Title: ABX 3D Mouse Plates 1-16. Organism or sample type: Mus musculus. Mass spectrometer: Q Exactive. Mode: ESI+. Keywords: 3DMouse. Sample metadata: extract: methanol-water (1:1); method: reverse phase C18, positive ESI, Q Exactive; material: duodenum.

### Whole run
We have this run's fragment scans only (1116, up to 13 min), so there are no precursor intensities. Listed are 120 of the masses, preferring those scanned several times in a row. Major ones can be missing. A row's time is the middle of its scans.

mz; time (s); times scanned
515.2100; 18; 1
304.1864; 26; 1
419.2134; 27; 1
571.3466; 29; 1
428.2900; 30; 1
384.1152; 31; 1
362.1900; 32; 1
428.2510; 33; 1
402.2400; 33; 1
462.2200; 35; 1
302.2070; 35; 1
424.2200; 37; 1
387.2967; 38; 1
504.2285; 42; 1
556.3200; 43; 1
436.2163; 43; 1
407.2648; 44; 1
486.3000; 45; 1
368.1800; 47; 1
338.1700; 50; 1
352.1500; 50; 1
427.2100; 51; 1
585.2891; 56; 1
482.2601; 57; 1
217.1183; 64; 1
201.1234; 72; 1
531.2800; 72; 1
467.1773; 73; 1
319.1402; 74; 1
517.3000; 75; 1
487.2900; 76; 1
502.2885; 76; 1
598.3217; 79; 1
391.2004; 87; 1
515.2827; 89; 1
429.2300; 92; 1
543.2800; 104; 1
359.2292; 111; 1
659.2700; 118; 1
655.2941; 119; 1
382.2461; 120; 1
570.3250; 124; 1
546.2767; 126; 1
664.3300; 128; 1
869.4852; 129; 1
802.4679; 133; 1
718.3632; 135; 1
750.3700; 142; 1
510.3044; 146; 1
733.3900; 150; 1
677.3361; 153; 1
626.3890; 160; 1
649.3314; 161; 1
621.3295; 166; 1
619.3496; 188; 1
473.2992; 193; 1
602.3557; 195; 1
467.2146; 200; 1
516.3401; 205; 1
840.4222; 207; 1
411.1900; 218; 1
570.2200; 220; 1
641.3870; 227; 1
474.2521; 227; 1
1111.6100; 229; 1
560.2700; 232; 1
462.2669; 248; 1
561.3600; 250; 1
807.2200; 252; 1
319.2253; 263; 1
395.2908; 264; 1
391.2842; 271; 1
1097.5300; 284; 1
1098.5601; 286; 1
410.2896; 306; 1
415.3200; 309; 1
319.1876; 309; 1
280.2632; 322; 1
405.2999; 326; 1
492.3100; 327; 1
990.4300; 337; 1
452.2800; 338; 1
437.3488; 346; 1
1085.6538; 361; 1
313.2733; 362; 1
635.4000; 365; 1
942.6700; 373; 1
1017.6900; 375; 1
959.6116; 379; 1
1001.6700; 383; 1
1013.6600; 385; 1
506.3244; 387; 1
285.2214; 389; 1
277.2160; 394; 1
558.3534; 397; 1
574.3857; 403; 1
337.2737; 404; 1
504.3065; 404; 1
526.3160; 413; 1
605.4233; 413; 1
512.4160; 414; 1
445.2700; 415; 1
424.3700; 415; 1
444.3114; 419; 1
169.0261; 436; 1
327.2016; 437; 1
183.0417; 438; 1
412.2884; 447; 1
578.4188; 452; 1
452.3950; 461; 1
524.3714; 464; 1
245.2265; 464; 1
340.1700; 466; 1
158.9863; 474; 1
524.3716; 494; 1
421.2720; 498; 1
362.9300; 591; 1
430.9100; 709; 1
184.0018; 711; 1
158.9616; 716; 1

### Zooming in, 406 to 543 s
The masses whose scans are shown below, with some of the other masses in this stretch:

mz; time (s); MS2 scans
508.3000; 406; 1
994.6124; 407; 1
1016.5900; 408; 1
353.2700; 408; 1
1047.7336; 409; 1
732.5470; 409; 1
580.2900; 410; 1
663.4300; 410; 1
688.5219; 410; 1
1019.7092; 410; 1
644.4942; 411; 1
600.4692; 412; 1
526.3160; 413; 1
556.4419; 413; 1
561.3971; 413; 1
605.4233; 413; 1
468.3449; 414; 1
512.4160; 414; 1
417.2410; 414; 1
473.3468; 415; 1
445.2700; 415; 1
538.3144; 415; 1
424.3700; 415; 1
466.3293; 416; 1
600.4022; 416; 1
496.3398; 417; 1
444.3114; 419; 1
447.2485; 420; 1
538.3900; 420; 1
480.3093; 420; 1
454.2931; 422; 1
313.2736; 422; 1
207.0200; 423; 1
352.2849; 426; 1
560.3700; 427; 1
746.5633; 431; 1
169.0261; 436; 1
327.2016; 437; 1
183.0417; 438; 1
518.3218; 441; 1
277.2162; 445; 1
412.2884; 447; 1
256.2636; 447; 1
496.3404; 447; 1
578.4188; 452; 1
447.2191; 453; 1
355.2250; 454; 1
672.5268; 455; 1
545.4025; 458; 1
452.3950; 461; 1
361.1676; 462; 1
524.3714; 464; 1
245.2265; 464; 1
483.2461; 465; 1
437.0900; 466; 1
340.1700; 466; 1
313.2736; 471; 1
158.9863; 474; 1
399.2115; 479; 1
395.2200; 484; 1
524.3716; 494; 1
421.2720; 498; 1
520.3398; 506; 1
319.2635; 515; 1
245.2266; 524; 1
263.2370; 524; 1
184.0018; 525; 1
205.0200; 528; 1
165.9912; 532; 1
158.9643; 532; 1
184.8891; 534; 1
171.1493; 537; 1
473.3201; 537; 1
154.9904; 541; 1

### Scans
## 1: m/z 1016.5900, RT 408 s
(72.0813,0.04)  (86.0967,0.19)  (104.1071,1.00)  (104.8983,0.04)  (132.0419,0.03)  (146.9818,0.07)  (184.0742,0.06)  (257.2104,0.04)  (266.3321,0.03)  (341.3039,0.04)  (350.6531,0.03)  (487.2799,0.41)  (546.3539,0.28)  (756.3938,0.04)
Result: Small ions: 104.1071 C5H14NO+, 86.0967 C5H12N+.

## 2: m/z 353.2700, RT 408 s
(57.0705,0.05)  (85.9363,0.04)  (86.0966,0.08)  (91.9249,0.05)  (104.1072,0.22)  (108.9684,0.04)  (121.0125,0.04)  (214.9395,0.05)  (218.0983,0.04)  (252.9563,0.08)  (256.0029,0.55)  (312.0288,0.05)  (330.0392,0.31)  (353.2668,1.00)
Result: Small ions: 104.1072 C5H14NO+, 86.0966 C5H12N+, 57.0705 C4H9+.

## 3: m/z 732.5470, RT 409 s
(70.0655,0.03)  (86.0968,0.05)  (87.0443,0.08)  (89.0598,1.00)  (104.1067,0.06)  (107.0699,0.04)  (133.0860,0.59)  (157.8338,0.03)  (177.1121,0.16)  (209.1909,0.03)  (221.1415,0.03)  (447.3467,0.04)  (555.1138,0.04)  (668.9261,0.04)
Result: [M+NH4]+ of C36H74O13; a weak lead is CCCCCCCCCCCCOCCOCCOCCOCCOCCOCCOCCOCCOCCOCCOCCOCCO or something close to it. (p = 0.57). Likely class: Organooxygen compounds.
Assigned peaks:
87.0443 = C4H7O2+
89.0598 = C4H9O2+
133.0860 = C6H13O3+
177.1121 = C8H17O4+

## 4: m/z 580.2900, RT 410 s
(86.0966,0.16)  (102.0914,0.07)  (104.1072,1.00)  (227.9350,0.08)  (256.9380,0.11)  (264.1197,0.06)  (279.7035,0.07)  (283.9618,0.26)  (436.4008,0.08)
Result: Small ions: 104.1072 C5H14NO+, 102.0914 C5H12NO+, 86.0966 C5H12N+.

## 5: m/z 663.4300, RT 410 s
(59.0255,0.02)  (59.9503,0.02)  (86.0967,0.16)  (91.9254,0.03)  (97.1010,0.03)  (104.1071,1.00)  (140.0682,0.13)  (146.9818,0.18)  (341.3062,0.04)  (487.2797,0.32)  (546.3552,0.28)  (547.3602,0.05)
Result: Tentative composition C31H65N2NaO9P+. This ion alone may not settle the call. (p = 0.65).
Assigned peaks:
86.0967 = C5H12N+
104.1071 = C5H14NO+
140.0682 = C5H11NNaO2+
146.9818 = C2H5NaO4P+

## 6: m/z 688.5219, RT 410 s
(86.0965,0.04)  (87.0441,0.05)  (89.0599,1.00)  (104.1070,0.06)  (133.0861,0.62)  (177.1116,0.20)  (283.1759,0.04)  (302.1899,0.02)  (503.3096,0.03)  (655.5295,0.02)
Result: Ion C34H74NO12+, likely [M+NH4]+ of C34H70O12; structure open. (p = 0.87). Likely class: Organooxygen compounds.
Assigned peaks:
87.0441 = C4H7O2+
89.0599 = C4H9O2+
133.0861 = C6H13O3+
177.1116 = C8H17O4+
Ranked candidates for C34H70O12 [M+NH4]+:
36% CCCCCCCCCCCCOCCOCCOCCOCCOCCOCCOCCOCCOCCOCCOCCO
4% CCCCCCCCCCC(C)OCCOCCOCCOCCOCCOCCOCCOCCOCCOCCOCCO (in silico)
60% other

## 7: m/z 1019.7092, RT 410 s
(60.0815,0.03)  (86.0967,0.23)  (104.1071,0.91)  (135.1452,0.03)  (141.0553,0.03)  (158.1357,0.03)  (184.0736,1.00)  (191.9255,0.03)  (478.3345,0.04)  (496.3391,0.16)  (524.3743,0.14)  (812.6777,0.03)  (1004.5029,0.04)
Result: Small ions: 104.1071 C5H14NO+, 86.0967 C5H12N+.

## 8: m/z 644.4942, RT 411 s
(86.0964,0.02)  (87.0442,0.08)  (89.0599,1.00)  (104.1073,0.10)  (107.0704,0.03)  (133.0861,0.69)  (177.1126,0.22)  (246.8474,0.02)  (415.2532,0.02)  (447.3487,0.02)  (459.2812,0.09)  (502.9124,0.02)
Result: Ion C32H70NO11+, likely [M+NH4]+ of C32H66O11; structure open. (p = 0.89). Likely class: Organooxygen compounds.
Assigned peaks:
87.0442 = C4H7O2+
89.0599 = C4H9O2+
133.0861 = C6H13O3+
177.1126 = C8H17O4+
459.2812 = C20H43O11+ (loss of C12H27N)
Ranked candidates for C32H66O11 [M+NH4]+:
37% CCCCCCCCCCCCOCCOCCOCCOCCOCCOCCOCCOCCOCCOCCO
6% CC(C)CC(C)CC(CC(C)C)OCCOCCOCCOCCOCCOCCOCCOCCOCCOCCO
4% CCCCCCCCCCC(C)OCCOCCOCCOCCOCCOCCOCCOCCOCCOCCO (in silico)
53% other

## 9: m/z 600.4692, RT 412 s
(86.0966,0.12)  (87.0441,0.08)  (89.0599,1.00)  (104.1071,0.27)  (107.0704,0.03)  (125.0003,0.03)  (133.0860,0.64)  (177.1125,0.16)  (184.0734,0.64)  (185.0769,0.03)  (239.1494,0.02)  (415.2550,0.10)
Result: Small ions: 133.0860 C6H13O3+, 104.1071 C5H14NO+, 89.0599 C4H9O2+, 87.0441 C4H7O2+, 86.0966 C5H12N+.

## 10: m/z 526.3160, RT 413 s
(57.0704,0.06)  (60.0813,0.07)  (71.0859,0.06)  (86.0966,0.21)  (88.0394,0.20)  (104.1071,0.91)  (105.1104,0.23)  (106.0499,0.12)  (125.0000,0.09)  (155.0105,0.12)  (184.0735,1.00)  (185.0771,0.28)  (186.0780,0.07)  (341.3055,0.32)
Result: A weak lead: LPS 18:0, C24H48NO9P, [M+H]+. (p = 0.67).
Assigned peaks:
57.0704 = C4H9+
60.0813 = C3H10N+
71.0859 = C5H11+
86.0966 = C5H12N+
88.0394 = C3H6NO2+
104.1071 = C5H14NO+
106.0499 = C3H8NO3+
125.0000 = C2H6O4P+
155.0105 = C3H8O5P+
184.0735 = C5H15NO4P+
341.3055 = C21H41O3+ (loss of C3H8NO6P)

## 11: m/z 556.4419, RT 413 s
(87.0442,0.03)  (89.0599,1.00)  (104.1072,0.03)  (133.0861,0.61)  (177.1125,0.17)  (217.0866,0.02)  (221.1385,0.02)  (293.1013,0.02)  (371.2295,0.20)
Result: [M+NH4]+ of C28H58O9; probably Octaethylene glycol monododecyl ether, CCCCCCCCCCCCOCCOCCOCCOCCOCCOCCOCCOCCO or a near isomer. (p = 0.74). Likely class: Organooxygen compounds.
Assigned peaks:
89.0599 = C4H9O2+
133.0861 = C6H13O3+
177.1125 = C8H17O4+
371.2295 = C16H35O9+ (loss of C12H27N)

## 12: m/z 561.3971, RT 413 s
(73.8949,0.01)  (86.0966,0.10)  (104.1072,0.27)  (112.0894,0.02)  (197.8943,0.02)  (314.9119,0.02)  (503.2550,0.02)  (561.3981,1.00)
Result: Appears at about the same time as scan 11, and the two masses fit one molecule, C28H58O9, as [M+NH4]+ there and [M+Na]+ here. From this scan alone: Small ions: 104.1072 C5H14NO+, 86.0966 C5H12N+.

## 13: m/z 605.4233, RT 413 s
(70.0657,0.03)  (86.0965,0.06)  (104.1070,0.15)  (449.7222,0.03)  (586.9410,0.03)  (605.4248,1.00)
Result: Tentative composition C35H58N4NaOS+. A better scan would help confirm this. (p = 0.72).
Assigned peaks:
70.0657 = C4H8N+
86.0965 = C5H12N+
104.1070 = C5H14NO+
605.4248 = C35H58N4NaOS+ (precursor)

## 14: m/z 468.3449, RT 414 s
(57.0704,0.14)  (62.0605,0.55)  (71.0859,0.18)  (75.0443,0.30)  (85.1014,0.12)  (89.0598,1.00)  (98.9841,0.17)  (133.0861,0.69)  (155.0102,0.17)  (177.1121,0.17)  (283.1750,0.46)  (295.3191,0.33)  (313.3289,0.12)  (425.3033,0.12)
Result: A weak lead: LPE O-18:0, C23H50NO6P, [M+H]+. (p = 0.58).
Assigned peaks:
57.0704 = C4H9+
62.0605 = C2H8NO+
71.0859 = C5H11+
75.0443 = C3H7O2+
85.1014 = C6H13+
98.9841 = H4O4P+
155.0102 = C3H8O5P+
425.3033 = C21H46O6P+ (loss of C2H5N)

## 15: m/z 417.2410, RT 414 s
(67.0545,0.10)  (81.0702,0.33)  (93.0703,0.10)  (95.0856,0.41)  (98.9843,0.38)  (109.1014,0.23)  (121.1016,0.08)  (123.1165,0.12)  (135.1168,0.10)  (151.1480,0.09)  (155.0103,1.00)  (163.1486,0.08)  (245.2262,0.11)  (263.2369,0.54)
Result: Tentative composition C21H38O6P+. (p = 0.64).
Assigned peaks:
67.0545 = C5H7+
81.0702 = C6H9+
93.0703 = C7H9+
95.0856 = C7H11+
98.9843 = H4O4P+
109.1014 = C8H13+
121.1016 = C9H13+
123.1165 = C9H15+
135.1168 = C10H15+
151.1480 = C11H19+
155.0103 = C3H8O5P+
163.1486 = C12H19+
245.2262 = C18H29+ (loss of C3H9O6P)
263.2369 = C18H31O+ (loss of C3H7O5P)
Ranked candidates for C21H37O6P [M+H]+:
43% CPA(18:2(9Z,12Z)/0:0), CCCCCC=CCC=CCCCCCCCC(=O)OCC1COP(=O)(O)O1
57% other

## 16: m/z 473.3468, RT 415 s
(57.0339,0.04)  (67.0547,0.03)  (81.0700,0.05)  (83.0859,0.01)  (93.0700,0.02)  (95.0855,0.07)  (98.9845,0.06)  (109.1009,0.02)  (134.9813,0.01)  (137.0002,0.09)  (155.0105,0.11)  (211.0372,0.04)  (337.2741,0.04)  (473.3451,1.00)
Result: Small ions: 109.1009 C8H13+, 95.0855 C7H11+, 93.0700 C7H9+, 83.0859 C6H11+, 81.0700 C6H9+, 67.0547 C5H7+, 57.0339 C3H5O+.

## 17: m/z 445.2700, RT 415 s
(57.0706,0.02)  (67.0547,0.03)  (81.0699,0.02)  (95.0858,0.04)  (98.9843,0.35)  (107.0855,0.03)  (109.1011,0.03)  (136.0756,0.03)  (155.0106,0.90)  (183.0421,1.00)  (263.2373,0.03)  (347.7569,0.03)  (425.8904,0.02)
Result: Formula candidates: C23H42O6P+ 0.20.

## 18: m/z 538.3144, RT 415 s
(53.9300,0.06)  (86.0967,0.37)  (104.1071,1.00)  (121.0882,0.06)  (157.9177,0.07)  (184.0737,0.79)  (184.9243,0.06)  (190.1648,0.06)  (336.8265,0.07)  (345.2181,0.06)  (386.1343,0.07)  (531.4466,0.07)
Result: A weak lead: PC 17:1;O, C25H48NO9P, [M+H]+. (p = 0.53).
Assigned peaks:
86.0967 = C5H12N+
104.1071 = C5H14NO+
184.0737 = C5H15NO4P+
345.2181 = C18H34O4P+ (loss of C7H15NO5)

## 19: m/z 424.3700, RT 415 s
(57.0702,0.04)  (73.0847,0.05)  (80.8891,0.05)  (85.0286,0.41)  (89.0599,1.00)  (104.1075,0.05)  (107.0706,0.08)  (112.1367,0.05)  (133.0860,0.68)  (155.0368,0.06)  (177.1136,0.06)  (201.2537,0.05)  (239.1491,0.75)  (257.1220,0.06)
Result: Small ions: 133.0860 C6H13O3+, 107.0706 C4H11O3+, 104.1075 C5H14NO+, 89.0599 C4H9O2+, 85.0286 C4H5O2+.

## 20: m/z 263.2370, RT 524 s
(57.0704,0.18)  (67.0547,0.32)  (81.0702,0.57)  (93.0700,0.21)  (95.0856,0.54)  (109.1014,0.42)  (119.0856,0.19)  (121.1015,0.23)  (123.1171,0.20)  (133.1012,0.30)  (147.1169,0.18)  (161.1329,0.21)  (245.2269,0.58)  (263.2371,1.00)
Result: The ion is C18H31O+. (p = 1.00).
Assigned peaks:
57.0704 = C4H9+
67.0547 = C5H7+ (loss of C13H24O)
81.0702 = C6H9+ (loss of C12H22O)
93.0700 = C7H9+ (loss of C11H22O)
95.0856 = C7H11+ (loss of C11H20O)
109.1014 = C8H13+ (loss of C10H18O)
119.0856 = C9H11+ (loss of C9H20O)
121.1015 = C9H13+ (loss of C9H18O)
123.1171 = C9H15+ (loss of C9H16O)
133.1012 = C10H13+ (loss of C8H18O)
147.1169 = C11H15+ (loss of C7H16O)
161.1329 = C12H17+ (loss of C6H14O)
245.2269 = C18H29+ (loss of H2O)
263.2371 = C18H31O+ (precursor)

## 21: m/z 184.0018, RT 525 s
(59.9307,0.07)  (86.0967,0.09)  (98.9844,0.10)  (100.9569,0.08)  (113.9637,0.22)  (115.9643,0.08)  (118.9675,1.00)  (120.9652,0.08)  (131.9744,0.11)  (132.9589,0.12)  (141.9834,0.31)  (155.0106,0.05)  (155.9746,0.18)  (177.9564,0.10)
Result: Reads as inorganic or metal-containing ion. (p = 0.80)

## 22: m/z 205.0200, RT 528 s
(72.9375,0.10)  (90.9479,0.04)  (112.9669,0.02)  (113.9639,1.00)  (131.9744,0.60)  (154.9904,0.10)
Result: Reads as inorganic or metal-containing ion. (p = 0.80)

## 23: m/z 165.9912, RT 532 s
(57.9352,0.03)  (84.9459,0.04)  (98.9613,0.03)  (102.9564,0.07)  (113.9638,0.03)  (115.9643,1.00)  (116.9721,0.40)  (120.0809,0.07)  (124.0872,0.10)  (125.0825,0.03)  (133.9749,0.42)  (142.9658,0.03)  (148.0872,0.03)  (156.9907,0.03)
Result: Reads as inorganic or metal-containing ion. (p = 0.80)

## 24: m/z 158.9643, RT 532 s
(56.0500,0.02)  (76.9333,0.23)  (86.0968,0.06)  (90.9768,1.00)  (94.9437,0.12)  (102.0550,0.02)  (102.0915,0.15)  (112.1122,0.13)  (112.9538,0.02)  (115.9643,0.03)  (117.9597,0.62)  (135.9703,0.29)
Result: Reads as salt cluster ion. (p = 0.80)

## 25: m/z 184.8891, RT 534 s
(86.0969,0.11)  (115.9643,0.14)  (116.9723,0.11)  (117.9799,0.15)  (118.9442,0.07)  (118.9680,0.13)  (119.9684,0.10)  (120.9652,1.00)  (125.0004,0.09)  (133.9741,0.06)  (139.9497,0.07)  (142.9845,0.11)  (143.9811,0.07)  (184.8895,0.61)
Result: Reads as inorganic or metal-containing ion. (p = 0.80)

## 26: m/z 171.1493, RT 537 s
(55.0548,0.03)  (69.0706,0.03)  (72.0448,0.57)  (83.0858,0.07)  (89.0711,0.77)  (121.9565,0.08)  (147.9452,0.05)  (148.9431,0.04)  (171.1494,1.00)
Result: Ion C9H19N2O+, likely [M+H]+ of C9H18N2O; structure open. (p = 0.89).
Assigned peaks:
55.0548 = C4H7+ (loss of C5H12N2O)
69.0706 = C5H9+ (loss of C4H10N2O)
72.0448 = C3H6NO+ (loss of C6H13N)
83.0858 = C6H11+ (loss of C3H8N2O)
89.0711 = C3H9N2O+ (loss of C6H10)
171.1494 = C9H19N2O+ (precursor)
Ranked candidates for C9H18N2O [M+H]+:
28% 3-Cyclohexyl-1,1-dimethylurea, CN(C)C(=O)NC1CCCCC1
72% other

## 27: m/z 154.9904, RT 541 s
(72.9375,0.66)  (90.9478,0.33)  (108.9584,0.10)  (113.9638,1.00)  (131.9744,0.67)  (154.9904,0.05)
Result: Reads as inorganic or metal-containing ion. (p = 0.80)

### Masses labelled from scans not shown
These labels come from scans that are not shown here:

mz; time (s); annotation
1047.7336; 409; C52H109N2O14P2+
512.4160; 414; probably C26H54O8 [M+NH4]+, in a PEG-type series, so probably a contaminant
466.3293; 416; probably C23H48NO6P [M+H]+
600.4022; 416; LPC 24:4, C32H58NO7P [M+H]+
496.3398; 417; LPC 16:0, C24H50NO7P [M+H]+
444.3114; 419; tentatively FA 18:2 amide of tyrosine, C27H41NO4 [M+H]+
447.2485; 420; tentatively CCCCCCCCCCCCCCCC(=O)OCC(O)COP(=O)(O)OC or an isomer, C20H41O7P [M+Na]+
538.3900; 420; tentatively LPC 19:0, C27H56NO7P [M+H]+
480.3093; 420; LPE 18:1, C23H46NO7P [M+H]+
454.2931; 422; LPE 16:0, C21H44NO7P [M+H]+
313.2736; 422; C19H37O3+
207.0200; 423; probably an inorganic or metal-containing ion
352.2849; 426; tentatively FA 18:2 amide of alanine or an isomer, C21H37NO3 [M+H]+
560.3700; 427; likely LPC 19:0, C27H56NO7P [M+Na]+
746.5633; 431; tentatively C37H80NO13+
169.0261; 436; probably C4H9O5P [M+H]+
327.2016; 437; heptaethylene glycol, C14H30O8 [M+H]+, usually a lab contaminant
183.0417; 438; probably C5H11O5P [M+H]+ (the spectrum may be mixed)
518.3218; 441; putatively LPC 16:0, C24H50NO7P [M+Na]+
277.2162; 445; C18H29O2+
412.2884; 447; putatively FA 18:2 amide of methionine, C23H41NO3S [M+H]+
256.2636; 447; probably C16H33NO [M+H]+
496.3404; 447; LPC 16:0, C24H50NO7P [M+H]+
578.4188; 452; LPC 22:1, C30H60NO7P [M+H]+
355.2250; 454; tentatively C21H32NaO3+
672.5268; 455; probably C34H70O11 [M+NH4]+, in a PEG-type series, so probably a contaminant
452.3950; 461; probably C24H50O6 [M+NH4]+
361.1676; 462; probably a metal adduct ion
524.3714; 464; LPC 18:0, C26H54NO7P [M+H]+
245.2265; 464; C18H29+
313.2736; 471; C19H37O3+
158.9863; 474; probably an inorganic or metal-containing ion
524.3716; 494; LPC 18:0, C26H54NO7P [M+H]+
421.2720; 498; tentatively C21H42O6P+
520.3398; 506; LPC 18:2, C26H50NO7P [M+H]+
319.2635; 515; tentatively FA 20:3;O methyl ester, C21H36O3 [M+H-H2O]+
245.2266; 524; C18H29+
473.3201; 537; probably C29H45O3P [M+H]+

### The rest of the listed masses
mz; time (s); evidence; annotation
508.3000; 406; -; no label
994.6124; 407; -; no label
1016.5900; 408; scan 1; no label
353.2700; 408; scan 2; no label
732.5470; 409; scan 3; tentatively CCCCCCCCCCCCOCCOCCOCCOCCOCCOCCOCCOCCOCCOCCOCCOCCO or an isomer, C36H74O13 [M+NH4]+, usually a lab contaminant
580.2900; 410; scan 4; no label
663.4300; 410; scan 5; tentatively C31H65N2NaO9P+
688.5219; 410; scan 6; probably C34H70O12 [M+NH4]+, in a PEG-type series, so probably a contaminant
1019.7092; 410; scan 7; no label
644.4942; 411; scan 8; probably C32H66O11 [M+NH4]+, in a PEG-type series, so probably a contaminant
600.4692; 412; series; probably a PEG-type polymer or detergent, in a series 44.026 Da apart in neutral mass
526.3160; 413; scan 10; tentatively LPS 18:0, C24H48NO9P [M+H]+
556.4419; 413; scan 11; likely Octaethylene glycol monododecyl ether or an isomer, C28H58O9 [M+NH4]+, usually a lab contaminant
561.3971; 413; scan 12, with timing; probably [M+Na]+ of the molecule that gives 556.4419 (likely Octaethylene glycol monododecyl ether or an isomer), usually a lab contaminant
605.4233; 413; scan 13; tentatively C35H58N4NaOS+
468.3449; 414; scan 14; tentatively LPE O-18:0, C23H50NO6P [M+H]+
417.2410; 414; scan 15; tentatively C21H38O6P+
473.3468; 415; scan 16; no label
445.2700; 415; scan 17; no label
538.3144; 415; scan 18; tentatively PC 17:1;O, C25H48NO9P [M+H]+
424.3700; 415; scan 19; no label
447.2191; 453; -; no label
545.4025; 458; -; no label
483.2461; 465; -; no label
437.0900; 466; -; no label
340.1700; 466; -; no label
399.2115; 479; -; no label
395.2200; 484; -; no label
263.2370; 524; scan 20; C18H31O+
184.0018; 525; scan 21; probably an inorganic or metal-containing ion
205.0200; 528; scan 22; probably an inorganic or metal-containing ion
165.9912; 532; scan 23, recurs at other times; probably an inorganic or metal-containing ion (perhaps background, or a peak's tail)
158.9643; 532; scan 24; probably a salt cluster ion
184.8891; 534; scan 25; probably an inorganic or metal-containing ion
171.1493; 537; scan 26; probably C9H18N2O [M+H]+
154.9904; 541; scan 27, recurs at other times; probably an inorganic or metal-containing ion (perhaps background, or a peak's tail)

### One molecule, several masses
- At 413 s, 2 masses probably come from one molecule, likely Octaethylene glycol monododecyl ether or an isomer (C28H58O9), usually a lab contaminant: 556.4419 [M+NH4]+ and 561.3971 [M+Na]+.